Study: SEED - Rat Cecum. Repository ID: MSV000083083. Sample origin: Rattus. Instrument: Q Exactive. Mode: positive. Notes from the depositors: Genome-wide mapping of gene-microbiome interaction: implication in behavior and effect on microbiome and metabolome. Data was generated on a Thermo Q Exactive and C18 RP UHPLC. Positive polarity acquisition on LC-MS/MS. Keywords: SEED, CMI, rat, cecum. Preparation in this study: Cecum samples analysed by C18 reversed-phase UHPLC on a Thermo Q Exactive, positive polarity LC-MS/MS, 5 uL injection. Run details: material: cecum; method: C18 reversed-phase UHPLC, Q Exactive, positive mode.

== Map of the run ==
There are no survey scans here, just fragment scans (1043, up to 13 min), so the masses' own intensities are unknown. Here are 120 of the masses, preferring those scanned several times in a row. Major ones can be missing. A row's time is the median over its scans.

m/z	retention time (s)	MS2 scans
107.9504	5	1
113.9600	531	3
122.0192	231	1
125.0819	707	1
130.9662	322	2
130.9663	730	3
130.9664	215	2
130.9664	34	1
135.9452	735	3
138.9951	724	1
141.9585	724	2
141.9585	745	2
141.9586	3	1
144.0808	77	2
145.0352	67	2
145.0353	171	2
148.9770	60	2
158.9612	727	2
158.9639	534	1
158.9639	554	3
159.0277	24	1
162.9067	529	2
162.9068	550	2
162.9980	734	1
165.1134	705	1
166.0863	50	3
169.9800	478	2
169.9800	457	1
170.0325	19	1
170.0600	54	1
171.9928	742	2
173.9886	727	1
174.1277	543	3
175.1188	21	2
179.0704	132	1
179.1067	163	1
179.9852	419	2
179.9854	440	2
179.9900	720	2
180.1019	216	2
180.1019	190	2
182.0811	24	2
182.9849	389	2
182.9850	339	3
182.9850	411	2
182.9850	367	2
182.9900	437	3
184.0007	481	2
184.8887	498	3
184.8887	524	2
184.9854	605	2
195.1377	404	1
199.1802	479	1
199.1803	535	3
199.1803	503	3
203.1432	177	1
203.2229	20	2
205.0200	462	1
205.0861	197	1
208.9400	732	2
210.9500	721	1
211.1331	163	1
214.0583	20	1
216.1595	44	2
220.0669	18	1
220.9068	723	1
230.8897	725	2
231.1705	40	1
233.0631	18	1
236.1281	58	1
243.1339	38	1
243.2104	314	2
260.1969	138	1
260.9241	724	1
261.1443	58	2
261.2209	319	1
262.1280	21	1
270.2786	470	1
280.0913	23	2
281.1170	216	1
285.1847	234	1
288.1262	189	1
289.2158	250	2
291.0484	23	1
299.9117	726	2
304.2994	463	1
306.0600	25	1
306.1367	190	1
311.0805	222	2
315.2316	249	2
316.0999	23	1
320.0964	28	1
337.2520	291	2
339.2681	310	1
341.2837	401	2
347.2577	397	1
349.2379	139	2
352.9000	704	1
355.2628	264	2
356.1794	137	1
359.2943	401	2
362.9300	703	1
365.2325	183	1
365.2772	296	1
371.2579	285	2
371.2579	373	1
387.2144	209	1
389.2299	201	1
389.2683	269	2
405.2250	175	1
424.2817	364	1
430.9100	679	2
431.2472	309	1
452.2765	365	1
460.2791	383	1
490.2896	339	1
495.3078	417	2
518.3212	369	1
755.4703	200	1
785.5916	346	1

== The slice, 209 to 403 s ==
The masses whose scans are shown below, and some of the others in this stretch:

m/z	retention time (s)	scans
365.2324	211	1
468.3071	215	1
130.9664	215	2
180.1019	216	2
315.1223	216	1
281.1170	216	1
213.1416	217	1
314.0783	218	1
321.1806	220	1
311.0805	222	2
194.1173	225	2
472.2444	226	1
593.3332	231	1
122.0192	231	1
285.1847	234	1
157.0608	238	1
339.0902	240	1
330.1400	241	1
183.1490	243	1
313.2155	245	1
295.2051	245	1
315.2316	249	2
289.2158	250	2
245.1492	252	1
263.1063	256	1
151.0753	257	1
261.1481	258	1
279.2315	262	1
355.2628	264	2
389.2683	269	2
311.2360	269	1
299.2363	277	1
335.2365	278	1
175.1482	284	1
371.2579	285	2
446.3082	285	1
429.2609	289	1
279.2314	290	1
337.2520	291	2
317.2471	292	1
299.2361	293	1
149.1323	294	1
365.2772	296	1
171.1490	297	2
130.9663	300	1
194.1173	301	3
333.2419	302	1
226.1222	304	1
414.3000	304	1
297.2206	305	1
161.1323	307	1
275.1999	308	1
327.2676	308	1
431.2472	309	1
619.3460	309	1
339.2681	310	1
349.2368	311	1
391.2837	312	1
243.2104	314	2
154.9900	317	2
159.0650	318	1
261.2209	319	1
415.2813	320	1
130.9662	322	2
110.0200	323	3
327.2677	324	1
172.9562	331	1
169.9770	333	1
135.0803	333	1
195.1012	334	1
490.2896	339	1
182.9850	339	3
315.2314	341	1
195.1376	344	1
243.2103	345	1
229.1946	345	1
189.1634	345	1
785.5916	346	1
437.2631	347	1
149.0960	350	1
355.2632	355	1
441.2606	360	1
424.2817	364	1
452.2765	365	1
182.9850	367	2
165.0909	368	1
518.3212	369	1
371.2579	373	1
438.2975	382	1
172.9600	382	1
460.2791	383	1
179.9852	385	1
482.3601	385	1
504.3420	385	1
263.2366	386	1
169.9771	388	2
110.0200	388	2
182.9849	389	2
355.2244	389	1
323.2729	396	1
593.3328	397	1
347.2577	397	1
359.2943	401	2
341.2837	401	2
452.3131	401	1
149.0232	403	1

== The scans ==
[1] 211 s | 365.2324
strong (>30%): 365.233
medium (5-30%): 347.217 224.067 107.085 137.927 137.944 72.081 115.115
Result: The ion is C21H33O5+. This scan alone may not settle the call.

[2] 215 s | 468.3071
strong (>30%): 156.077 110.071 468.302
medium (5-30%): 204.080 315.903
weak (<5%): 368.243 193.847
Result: Best ion formula, uncertain: C24H42N3O6+.
Peak assignments: m/z 110.071 C5H8N3+; m/z 156.077 C6H10N3O2+; m/z 368.243 C20H34NO5+; m/z 468.302 C24H42N3O6+ precursor

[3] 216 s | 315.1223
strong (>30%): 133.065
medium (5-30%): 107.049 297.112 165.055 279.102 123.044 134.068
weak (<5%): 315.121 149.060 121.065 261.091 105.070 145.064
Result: Ion C18H19O5+, likely [M+H]+ of C18H18O5; structure open. Likely class: Furanoid lignans.
Peak assignments: m/z 107.049 C7H7O+; m/z 123.044 C7H7O2+; m/z 133.065 C9H9O+; m/z 165.055 C9H9O3+; m/z 279.102 C18H15O3+ (2 H2O lost); m/z 297.112 C18H17O4+ (H2O lost); m/z 315.121 C18H19O5+ precursor
Candidates for C18H18O5 [M+H]+, with the chance of each: 5-Hydroxyenterolactone, O=C1OCC(Cc2cccc(O)c2)C1Cc1cc(O)cc(O)c1 (0.26); 4'-Hydroxyenterolactone, O=C1OCC(Cc2ccc(O)c(O)c2)C1Cc1cccc(O)c1 (0.10); 4-Hydroxyenterolactone, O=C1OCC(Cc2cccc(O)c2)C1Cc1ccc(O)c(O)c1 (0.08); 6'-Hydroxyenterolactone, O=C1OCC(Cc2cc(O)ccc2O)C1Cc1cccc(O)c1 (0.04); 6-Hydroxyenterolactone, O=C1OCC(Cc2cccc(O)c2)C1Cc1cc(O)ccc1O (0.04); none of these (0.48)

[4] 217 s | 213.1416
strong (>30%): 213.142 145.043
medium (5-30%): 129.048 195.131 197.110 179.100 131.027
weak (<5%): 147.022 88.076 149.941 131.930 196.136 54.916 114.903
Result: Reads as inorganic or metal-containing ion. This scan alone may not settle the call.

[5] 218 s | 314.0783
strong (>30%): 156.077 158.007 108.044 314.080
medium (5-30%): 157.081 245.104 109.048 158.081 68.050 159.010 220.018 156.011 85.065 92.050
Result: Low-mass fragments fit 156.077 C6H10N3O2+, 108.044 C6H6NO+, 92.050 C6H6N+, 85.065 C5H9O+, 68.050 C4H6N+. Formula: undetermined. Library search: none.

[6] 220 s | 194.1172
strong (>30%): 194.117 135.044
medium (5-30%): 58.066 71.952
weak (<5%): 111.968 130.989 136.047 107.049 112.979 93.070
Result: Tentatively (4-carboxyphenyl)methyl-trimethylazanium, C[N+](C)(C)Cc1ccc(C(=O)O)cc1 (C11H16NO2, [M]+).
Peak assignments: m/z 58.066 C3H8N+; m/z 107.049 C7H7O+ (C4H9NO lost); m/z 135.044 C8H7O2+ (C3H9N lost); m/z 194.117 C11H16NO2+ precursor
Candidates for C11H16NO2 [M]+, with the chance of each: (4-carboxyphenyl)methyl-trimethylazanium, C[N+](C)(C)Cc1ccc(C(=O)O)cc1 (0.57); (3-carboxyphenyl)methyl-trimethylazanium, C[N+](C)(C)Cc1cccc(C(=O)O)c1 (0.06); none of these (0.37)

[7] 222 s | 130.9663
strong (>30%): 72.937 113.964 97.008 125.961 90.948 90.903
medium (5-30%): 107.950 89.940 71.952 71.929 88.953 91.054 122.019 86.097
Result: Reads as inorganic or metal-containing ion.

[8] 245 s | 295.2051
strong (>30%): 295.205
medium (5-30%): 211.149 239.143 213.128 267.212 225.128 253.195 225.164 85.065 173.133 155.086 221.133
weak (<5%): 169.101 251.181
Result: The ion is C21H27O+.
Peak assignments: m/z 85.065 C5H9O+; m/z 155.086 C12H11+; m/z 169.101 C13H13+; m/z 213.128 C15H17O+ (C6H10 lost); m/z 221.133 C17H17+ (C4H10O lost); m/z 225.128 C16H17O+ (C5H10 lost); m/z 225.164 C17H21+ (C4H6O lost); m/z 239.143 C17H19O+ (C4H8 lost); m/z 253.195 C19H25+ (C2H2O lost); m/z 295.205 C21H27O+ precursor

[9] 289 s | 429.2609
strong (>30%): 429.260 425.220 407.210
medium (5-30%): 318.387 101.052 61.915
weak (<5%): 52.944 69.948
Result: Best ion formula, uncertain: C24H38NaO5+. This scan alone may not settle the call.

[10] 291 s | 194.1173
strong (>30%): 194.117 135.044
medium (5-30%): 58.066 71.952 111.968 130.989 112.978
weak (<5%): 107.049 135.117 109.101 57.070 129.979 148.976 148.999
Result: Ion C11H16NO2+, likely [M]+ of C11H16NO2; structure open.
Peak assignments: m/z 58.066 C3H8N+; m/z 135.044 C8H7O2+ (C3H9N lost); m/z 194.117 C11H16NO2+ precursor
Candidates for C11H16NO2 [M]+, with the chance of each: (4-carboxyphenyl)methyl-trimethylazanium, C[N+](C)(C)Cc1ccc(C(=O)O)cc1 (0.48); (3-carboxyphenyl)methyl-trimethylazanium, C[N+](C)(C)Cc1cccc(C(=O)O)c1 (0.03); none of these (0.49)

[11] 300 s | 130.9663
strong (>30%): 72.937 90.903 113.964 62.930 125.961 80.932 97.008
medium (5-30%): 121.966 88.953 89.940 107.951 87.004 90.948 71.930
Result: Reads as inorganic or metal-containing ion.

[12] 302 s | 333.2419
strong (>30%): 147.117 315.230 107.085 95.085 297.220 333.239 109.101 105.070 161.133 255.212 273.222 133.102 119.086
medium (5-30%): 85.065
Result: Precursor loses 2 H2O to 297.220. Low-mass fragments fit 161.133 C12H17+, 147.117 C11H15+, 133.102 C10H13+, 119.086 C9H11+, 109.101 C8H13+, 107.085 C8H11+, 105.070 C8H9+, 95.085 C7H11+, 85.065 C5H9O+. Formula: undetermined. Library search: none.

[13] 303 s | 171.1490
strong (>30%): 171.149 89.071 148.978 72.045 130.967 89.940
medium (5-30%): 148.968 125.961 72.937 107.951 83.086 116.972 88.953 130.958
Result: Tentatively 3-Cyclohexyl-1,1-dimethylurea, CN(C)C(=O)NC1CCCCC1 (C9H18N2O, [M+H]+).

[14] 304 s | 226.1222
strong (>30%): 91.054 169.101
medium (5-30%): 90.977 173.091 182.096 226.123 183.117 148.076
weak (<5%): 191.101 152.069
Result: Best ion formula, uncertain: C15H16NO+. This spectrum alone may not be enough to confirm it.
Peak assignments: m/z 91.054 C7H7+; m/z 148.076 C9H10NO+ (C6H6 lost); m/z 169.101 C13H13+ (C2H3NO lost); m/z 182.096 C13H12N+ (C2H4O lost); m/z 183.117 C14H15+ (HNCO lost); m/z 226.123 C15H16NO+ precursor

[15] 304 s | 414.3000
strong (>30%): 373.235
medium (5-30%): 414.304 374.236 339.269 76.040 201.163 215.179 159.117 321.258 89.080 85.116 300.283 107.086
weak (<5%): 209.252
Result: Best ion formula, uncertain: C26H40NO3+. Some main peaks are unassigned, so the spectrum may be mixed.

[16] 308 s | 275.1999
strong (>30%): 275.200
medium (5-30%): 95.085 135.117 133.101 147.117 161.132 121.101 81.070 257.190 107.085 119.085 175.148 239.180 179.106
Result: Precursor loses H2O to 257.190, 2 H2O to 239.180. Low-mass fragments fit 161.132 C12H17+, 147.117 C11H15+, 135.117 C10H15+, 133.101 C10H13+, 121.101 C9H13+, 119.085 C9H11+, 107.085 C8H11+, 95.085 C7H11+, 81.070 C6H9+. Formula: undetermined. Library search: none.

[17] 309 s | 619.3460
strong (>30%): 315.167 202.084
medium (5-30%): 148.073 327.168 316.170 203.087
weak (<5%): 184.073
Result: [M+Na]+ of C33H48N4O6, probably Stercobilinogen, CCC1C(=O)NC(Cc2[nH]c(Cc3[nH]c(CC4NC(=O)C(C)C4CC)c(C)c3CCC(=O)O)c(CCC(=O)O)c2C)C1C.
Peak assignments: m/z 148.073 C7H11NNaO+; m/z 202.084 C10H13NNaO2+; m/z 327.168 C17H24N2NaO3+
Candidates for C33H48N4O6 [M+Na]+, with the chance of each: Stercobilinogen, CCC1C(=O)NC(Cc2[nH]c(Cc3[nH]c(CC4NC(=O)C(C)C4CC)c(C)c3CCC(=O)O)c(CCC(=O)O)c2C)C1C (0.77); none of these (0.23)

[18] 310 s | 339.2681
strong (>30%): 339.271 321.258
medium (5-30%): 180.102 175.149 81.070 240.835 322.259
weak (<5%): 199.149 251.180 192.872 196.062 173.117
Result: Precursor loses H2O to 321.258. Low-mass fragments fit 81.070 C6H9+. Formula: undetermined. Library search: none.

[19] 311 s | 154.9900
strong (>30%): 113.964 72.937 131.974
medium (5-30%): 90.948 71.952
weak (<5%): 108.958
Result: Reads as inorganic or metal-containing ion.

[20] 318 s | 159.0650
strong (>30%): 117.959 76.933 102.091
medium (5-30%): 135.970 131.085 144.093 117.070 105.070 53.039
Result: Reads as inorganic or metal-containing ion. This scan alone may not settle the call.

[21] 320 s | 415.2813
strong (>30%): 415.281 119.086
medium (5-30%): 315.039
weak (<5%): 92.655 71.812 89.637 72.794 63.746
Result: Tentatively Deoxycholic acid, CC(CCC(=O)O)C1CCC2C3CCC4CC(O)CCC4(C)C3CC(O)C12C (C24H40O4, [M+Na]+). This scan alone may not settle the call.
Peak assignments: m/z 119.086 C9H11+; m/z 415.281 C24H40NaO4+ precursor
Candidates for C24H40O4 [M+Na]+, with the chance of each: Deoxycholic acid, CC(CCC(=O)O)C1CCC2C3CCC4CC(O)CCC4(C)C3CC(O)C12C (0.53); none of these (0.47)

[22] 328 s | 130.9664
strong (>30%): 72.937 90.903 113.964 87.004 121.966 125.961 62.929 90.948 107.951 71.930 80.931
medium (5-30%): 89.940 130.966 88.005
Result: Reads as inorganic or metal-containing ion.

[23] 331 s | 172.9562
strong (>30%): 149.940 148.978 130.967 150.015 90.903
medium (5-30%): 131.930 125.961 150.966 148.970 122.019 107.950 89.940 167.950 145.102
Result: Reads as inorganic or metal-containing ion.

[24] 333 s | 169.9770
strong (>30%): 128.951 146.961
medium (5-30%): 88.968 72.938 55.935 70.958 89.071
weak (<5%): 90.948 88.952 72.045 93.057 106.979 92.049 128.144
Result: Reads as inorganic or metal-containing ion.

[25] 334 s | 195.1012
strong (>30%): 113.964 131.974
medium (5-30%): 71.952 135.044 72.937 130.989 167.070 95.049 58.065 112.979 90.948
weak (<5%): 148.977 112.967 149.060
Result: Ion C11H15O3+, likely [M+H]+ of C11H14O3; structure open. Some main peaks are unassigned, so the spectrum may be mixed.

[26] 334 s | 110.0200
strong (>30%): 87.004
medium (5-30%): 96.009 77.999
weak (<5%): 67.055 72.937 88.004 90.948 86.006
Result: Reads as inorganic or metal-containing ion. This scan alone may not settle the call.

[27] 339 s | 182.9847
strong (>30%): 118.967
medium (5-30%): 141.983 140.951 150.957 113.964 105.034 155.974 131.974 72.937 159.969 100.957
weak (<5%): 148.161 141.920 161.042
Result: Reads as inorganic or metal-containing ion.

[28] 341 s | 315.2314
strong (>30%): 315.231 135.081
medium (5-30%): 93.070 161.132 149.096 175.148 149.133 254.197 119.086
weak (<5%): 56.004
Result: Ion C21H31O2+, likely [M+H]+ of C21H30O2; structure open. Likely class: Steroids and steroid derivatives.
Peak assignments: m/z 93.070 C7H9+; m/z 119.086 C9H11+; m/z 135.081 C9H11O+; m/z 149.096 C10H13O+; m/z 149.133 C11H17+; m/z 161.132 C12H17+; m/z 175.148 C13H19+; m/z 315.231 C21H31O2+ precursor
Candidates for C21H30O2 [M+H]+, with the chance of each: C=CC1CC(=O)C=C2CCC3C4CCC(O)C4(C)CCC3C21C (0.07); CC1=CC2(C)C(=CC1=O)CCC1C2CCC2(C)C1CCC2(C)O (in silico) (0.05); 17beta-Hydroxy-7alpha,17-dimethylandrosta-1,4-dien-3-one, CC1CC2=CC(=O)C=CC2(C)C2CCC3(C)C(CCC3(C)O)C12 (0.03); none of these (0.85)

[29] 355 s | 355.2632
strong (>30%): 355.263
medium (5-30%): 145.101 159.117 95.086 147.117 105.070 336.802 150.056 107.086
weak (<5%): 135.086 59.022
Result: The ion is C24H35O2+.
Peak assignments: m/z 95.086 C7H11+; m/z 105.070 C8H9+; m/z 107.086 C8H11+; m/z 145.101 C11H13+; m/z 147.117 C11H15+; m/z 159.117 C12H15+; m/z 355.263 C24H35O2+ precursor
Candidates, with the chance of each: Apocholic acid, CC(CCC(=O)O)C1CCC2=C3CCC4CC(O)CCC4(C)C3CC(O)C21C as [M+H-2H2O]+ (0.28); C=C(C)C1=CCC2C3CC=C4CC(OC(C)=O)CCC4(C)C3CCC12C as [M+H]+ (0.04); none of these (0.68)

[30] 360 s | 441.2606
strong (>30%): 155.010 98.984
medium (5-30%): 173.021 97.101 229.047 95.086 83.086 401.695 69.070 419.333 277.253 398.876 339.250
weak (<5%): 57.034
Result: A weak lead: LPG O-14:1, C20H41O8P, [M+H]+.
Peak assignments: m/z 57.034 C3H5O+; m/z 69.070 C5H9+; m/z 83.086 C6H11+; m/z 95.086 C7H11+; m/z 97.101 C7H13+; m/z 98.984 H4O4P+; m/z 155.010 C3H8O5P+; m/z 173.021 C3H10O6P+; m/z 229.047 C6H14O7P+; m/z 277.253 C19H33O+

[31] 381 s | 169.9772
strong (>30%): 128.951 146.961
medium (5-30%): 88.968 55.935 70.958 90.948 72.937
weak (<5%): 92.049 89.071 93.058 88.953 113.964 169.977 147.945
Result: Reads as inorganic or metal-containing ion.

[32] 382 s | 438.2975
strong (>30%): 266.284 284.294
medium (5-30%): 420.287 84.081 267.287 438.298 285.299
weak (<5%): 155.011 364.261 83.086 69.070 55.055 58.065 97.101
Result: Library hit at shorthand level: LPE O-16:1 | C21H44NO6P | [M+H]+. The chain is known only by its carbons and double bonds.
Peak assignments: m/z 83.086 C6H11+; m/z 84.081 C5H10N+; m/z 97.101 C7H13+; m/z 155.011 C3H8O5P+; m/z 266.284 C18H36N+; m/z 284.294 C18H38NO+; m/z 364.261 C18H39NO4P+ (C3H6O2 lost); m/z 420.287 C21H43NO5P+ (H2O lost); m/z 438.298 C21H45NO6P+ precursor

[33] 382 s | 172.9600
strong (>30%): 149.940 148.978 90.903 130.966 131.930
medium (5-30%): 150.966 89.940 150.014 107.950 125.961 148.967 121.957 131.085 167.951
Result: Reads as inorganic or metal-containing ion.

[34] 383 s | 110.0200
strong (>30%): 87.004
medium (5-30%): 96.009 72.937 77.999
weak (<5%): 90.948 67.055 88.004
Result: Reads as inorganic or metal-containing ion. This scan alone may not settle the call.

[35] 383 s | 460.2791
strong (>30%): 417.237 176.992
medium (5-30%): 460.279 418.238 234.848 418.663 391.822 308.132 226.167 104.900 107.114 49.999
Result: Elutes with scan 32, and the two masses fit one molecule, C21H44NO6P, as [M+H]+ there and [M+Na]+ here. Likely the lipid LPE O-16:1 (C21H44NO6P, [M+Na]+). This ion alone may not settle the call.
Peak assignments: m/z 49.999 CHNNa+; m/z 176.992 C3H7NaO5P+; m/z 417.237 C19H39NaO6P+ (C2H5N lost); m/z 460.279 C21H44NNaO6P+ precursor

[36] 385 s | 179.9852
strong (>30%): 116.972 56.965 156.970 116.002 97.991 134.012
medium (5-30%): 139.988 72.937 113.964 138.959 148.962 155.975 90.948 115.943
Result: Reads as inorganic or metal-containing ion.

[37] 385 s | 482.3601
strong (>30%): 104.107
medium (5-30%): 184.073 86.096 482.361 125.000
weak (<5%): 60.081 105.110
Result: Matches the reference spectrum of LPC O-16:0: C24H52NO6P, ion [M+H]+.
Peak assignments: m/z 60.081 C3H10N+; m/z 86.096 C5H12N+; m/z 104.107 C5H14NO+; m/z 125.000 C2H6O4P+; m/z 184.073 C5H15NO4P+; m/z 482.361 C24H53NO6P+ precursor

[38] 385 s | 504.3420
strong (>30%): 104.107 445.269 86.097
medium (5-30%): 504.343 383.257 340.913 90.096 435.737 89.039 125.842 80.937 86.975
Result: Appears at about the same time as scan 37, and the two masses fit one molecule, C24H52NO6P, as [M+H]+ there and [M+Na]+ here. A weak lead: LPC O-16:0, C24H52NO6P, [M+Na]+.
Peak assignments: m/z 86.097 C5H12N+; m/z 89.039 C7H5+; m/z 104.107 C5H14NO+; m/z 383.257 C18H40O6P+; m/z 445.269 C21H43NaO6P+ (C3H9N lost); m/z 504.343 C24H52NNaO6P+ precursor

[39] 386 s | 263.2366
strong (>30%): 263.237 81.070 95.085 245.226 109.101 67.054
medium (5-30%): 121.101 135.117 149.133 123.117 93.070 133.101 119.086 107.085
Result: The ion is C18H31O+.
Peak assignments: m/z 67.054 C5H7+; m/z 81.070 C6H9+; m/z 93.070 C7H9+; m/z 95.085 C7H11+; m/z 107.085 C8H11+; m/z 109.101 C8H13+; m/z 119.086 C9H11+; m/z 121.101 C9H13+; m/z 123.117 C9H15+; m/z 133.101 C10H13+; m/z 135.117 C10H15+; m/z 149.133 C11H17+; m/z 245.226 C18H29+ (H2O lost); m/z 263.237 C18H31O+ precursor

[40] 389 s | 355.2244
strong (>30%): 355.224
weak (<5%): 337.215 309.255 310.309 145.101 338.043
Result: Best ion formula, uncertain: C21H32NaO3+.

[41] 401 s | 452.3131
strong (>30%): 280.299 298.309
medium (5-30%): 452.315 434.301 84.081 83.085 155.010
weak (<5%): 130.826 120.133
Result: A weak lead: LPE O-17:1, C22H46NO6P, [M+H]+.
Peak assignments: m/z 83.085 C6H11+; m/z 84.081 C5H10N+; m/z 155.010 C3H8O5P+; m/z 280.299 C19H38N+; m/z 298.309 C19H40NO+; m/z 452.315 C22H47NO6P+ precursor

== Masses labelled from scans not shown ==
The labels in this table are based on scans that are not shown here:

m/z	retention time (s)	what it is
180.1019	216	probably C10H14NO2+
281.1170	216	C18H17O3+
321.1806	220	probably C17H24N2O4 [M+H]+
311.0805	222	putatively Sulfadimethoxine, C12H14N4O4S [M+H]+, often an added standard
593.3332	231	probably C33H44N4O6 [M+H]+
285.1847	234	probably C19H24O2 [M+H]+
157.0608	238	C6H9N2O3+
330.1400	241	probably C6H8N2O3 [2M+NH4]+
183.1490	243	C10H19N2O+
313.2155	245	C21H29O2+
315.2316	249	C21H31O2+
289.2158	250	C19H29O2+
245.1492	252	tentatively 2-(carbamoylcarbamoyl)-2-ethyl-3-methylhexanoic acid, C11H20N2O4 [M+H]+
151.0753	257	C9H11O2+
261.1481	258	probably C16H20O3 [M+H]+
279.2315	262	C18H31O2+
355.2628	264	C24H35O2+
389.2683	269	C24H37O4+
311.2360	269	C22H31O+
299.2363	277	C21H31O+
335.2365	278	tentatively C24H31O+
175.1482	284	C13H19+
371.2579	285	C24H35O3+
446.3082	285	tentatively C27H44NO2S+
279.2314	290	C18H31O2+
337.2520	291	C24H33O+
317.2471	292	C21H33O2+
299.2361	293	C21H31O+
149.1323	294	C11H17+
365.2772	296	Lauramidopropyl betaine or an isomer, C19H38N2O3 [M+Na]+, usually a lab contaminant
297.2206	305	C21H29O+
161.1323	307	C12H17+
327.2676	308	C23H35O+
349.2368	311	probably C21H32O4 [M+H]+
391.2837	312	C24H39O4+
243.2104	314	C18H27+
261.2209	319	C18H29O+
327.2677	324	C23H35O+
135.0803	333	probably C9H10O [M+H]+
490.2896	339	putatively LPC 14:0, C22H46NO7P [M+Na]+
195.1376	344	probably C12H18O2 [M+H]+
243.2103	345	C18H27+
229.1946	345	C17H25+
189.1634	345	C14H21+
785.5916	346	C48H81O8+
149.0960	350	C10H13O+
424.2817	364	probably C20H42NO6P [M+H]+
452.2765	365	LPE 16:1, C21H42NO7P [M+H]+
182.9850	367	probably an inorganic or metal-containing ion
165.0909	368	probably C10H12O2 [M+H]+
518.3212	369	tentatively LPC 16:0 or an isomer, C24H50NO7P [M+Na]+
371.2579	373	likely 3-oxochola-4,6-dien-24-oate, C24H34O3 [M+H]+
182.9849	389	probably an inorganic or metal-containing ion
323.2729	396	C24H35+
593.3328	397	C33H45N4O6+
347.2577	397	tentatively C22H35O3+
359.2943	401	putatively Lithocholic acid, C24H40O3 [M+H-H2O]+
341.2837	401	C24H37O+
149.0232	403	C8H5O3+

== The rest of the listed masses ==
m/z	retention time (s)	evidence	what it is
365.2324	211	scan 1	probably C21H33O5+
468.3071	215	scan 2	tentatively C24H42N3O6+
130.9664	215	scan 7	probably an inorganic or metal-containing ion
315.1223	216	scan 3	probably C18H18O5 [M+H]+
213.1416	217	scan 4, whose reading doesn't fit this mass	unlabelled
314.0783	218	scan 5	unlabelled
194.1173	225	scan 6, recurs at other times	tentatively (4-carboxyphenyl)methyl-trimethylazanium, C11H16NO2 [M]+, usually a lab contaminant (perhaps background, or a peak's tail)
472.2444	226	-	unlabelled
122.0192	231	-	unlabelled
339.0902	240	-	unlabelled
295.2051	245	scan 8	C21H27O+
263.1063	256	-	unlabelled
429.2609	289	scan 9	tentatively C24H38NaO5+
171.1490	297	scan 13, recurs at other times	tentatively 3-Cyclohexyl-1,1-dimethylurea, C9H18N2O [M+H]+ (perhaps background, or a peak's tail)
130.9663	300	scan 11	probably an inorganic or metal-containing ion
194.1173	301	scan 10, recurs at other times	probably C11H16NO2 [M]+ (perhaps background, or a peak's tail)
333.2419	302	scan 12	unlabelled
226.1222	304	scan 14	tentatively C15H16NO+
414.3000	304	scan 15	tentatively C26H40NO3+ (the spectrum may be mixed)
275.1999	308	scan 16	unlabelled
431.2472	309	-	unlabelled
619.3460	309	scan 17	likely Stercobilinogen, C33H48N4O6 [M+Na]+
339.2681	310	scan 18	unlabelled
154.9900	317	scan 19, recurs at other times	probably an inorganic or metal-containing ion (perhaps background, or a peak's tail)
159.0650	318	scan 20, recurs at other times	probably an inorganic or metal-containing ion (perhaps background, or a peak's tail)
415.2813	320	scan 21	tentatively Deoxycholic acid, C24H40O4 [M+Na]+
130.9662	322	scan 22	probably an inorganic or metal-containing ion
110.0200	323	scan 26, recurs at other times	probably an inorganic or metal-containing ion (perhaps background, or a peak's tail)
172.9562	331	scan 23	probably an inorganic or metal-containing ion
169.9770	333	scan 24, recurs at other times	probably an inorganic or metal-containing ion (perhaps background, or a peak's tail)
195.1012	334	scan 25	probably C11H14O3 [M+H]+ (the spectrum may be mixed)
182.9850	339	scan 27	probably an inorganic or metal-containing ion
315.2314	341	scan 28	probably C21H30O2 [M+H]+
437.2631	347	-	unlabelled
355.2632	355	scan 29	C24H35O2+
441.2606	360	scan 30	tentatively LPG O-14:1, C20H41O8P [M+H]+
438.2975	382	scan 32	putatively LPE O-16:1, C21H44NO6P [M+H]+
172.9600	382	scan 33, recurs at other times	probably an inorganic or metal-containing ion (perhaps background, or a peak's tail)
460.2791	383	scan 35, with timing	probably [M+Na]+ of the molecule that gives 438.2975 (putatively LPE O-16:1)
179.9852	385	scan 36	probably an inorganic or metal-containing ion
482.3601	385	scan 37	putatively LPC O-16:0, C24H52NO6P [M+H]+
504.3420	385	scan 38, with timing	probably [M+Na]+ of the molecule that gives 482.3601 (putatively LPC O-16:0)
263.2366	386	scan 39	C18H31O+
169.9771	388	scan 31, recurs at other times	probably an inorganic or metal-containing ion (perhaps background, or a peak's tail)
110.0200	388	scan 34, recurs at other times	probably an inorganic or metal-containing ion (perhaps background, or a peak's tail)
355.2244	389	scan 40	tentatively C21H32NaO3+
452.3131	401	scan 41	tentatively LPE O-17:1, C22H46NO6P [M+H]+

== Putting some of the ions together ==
- At 382 s, 2 masses probably come from one molecule, putatively LPE O-16:1 (C21H44NO6P): 438.2975 [M+H]+ and 460.2791 [M+Na]+.
- At 385 s, 2 masses probably come from one molecule, putatively LPC O-16:0 (C24H52NO6P): 482.3601 [M+H]+ and 504.3420 [M+Na]+.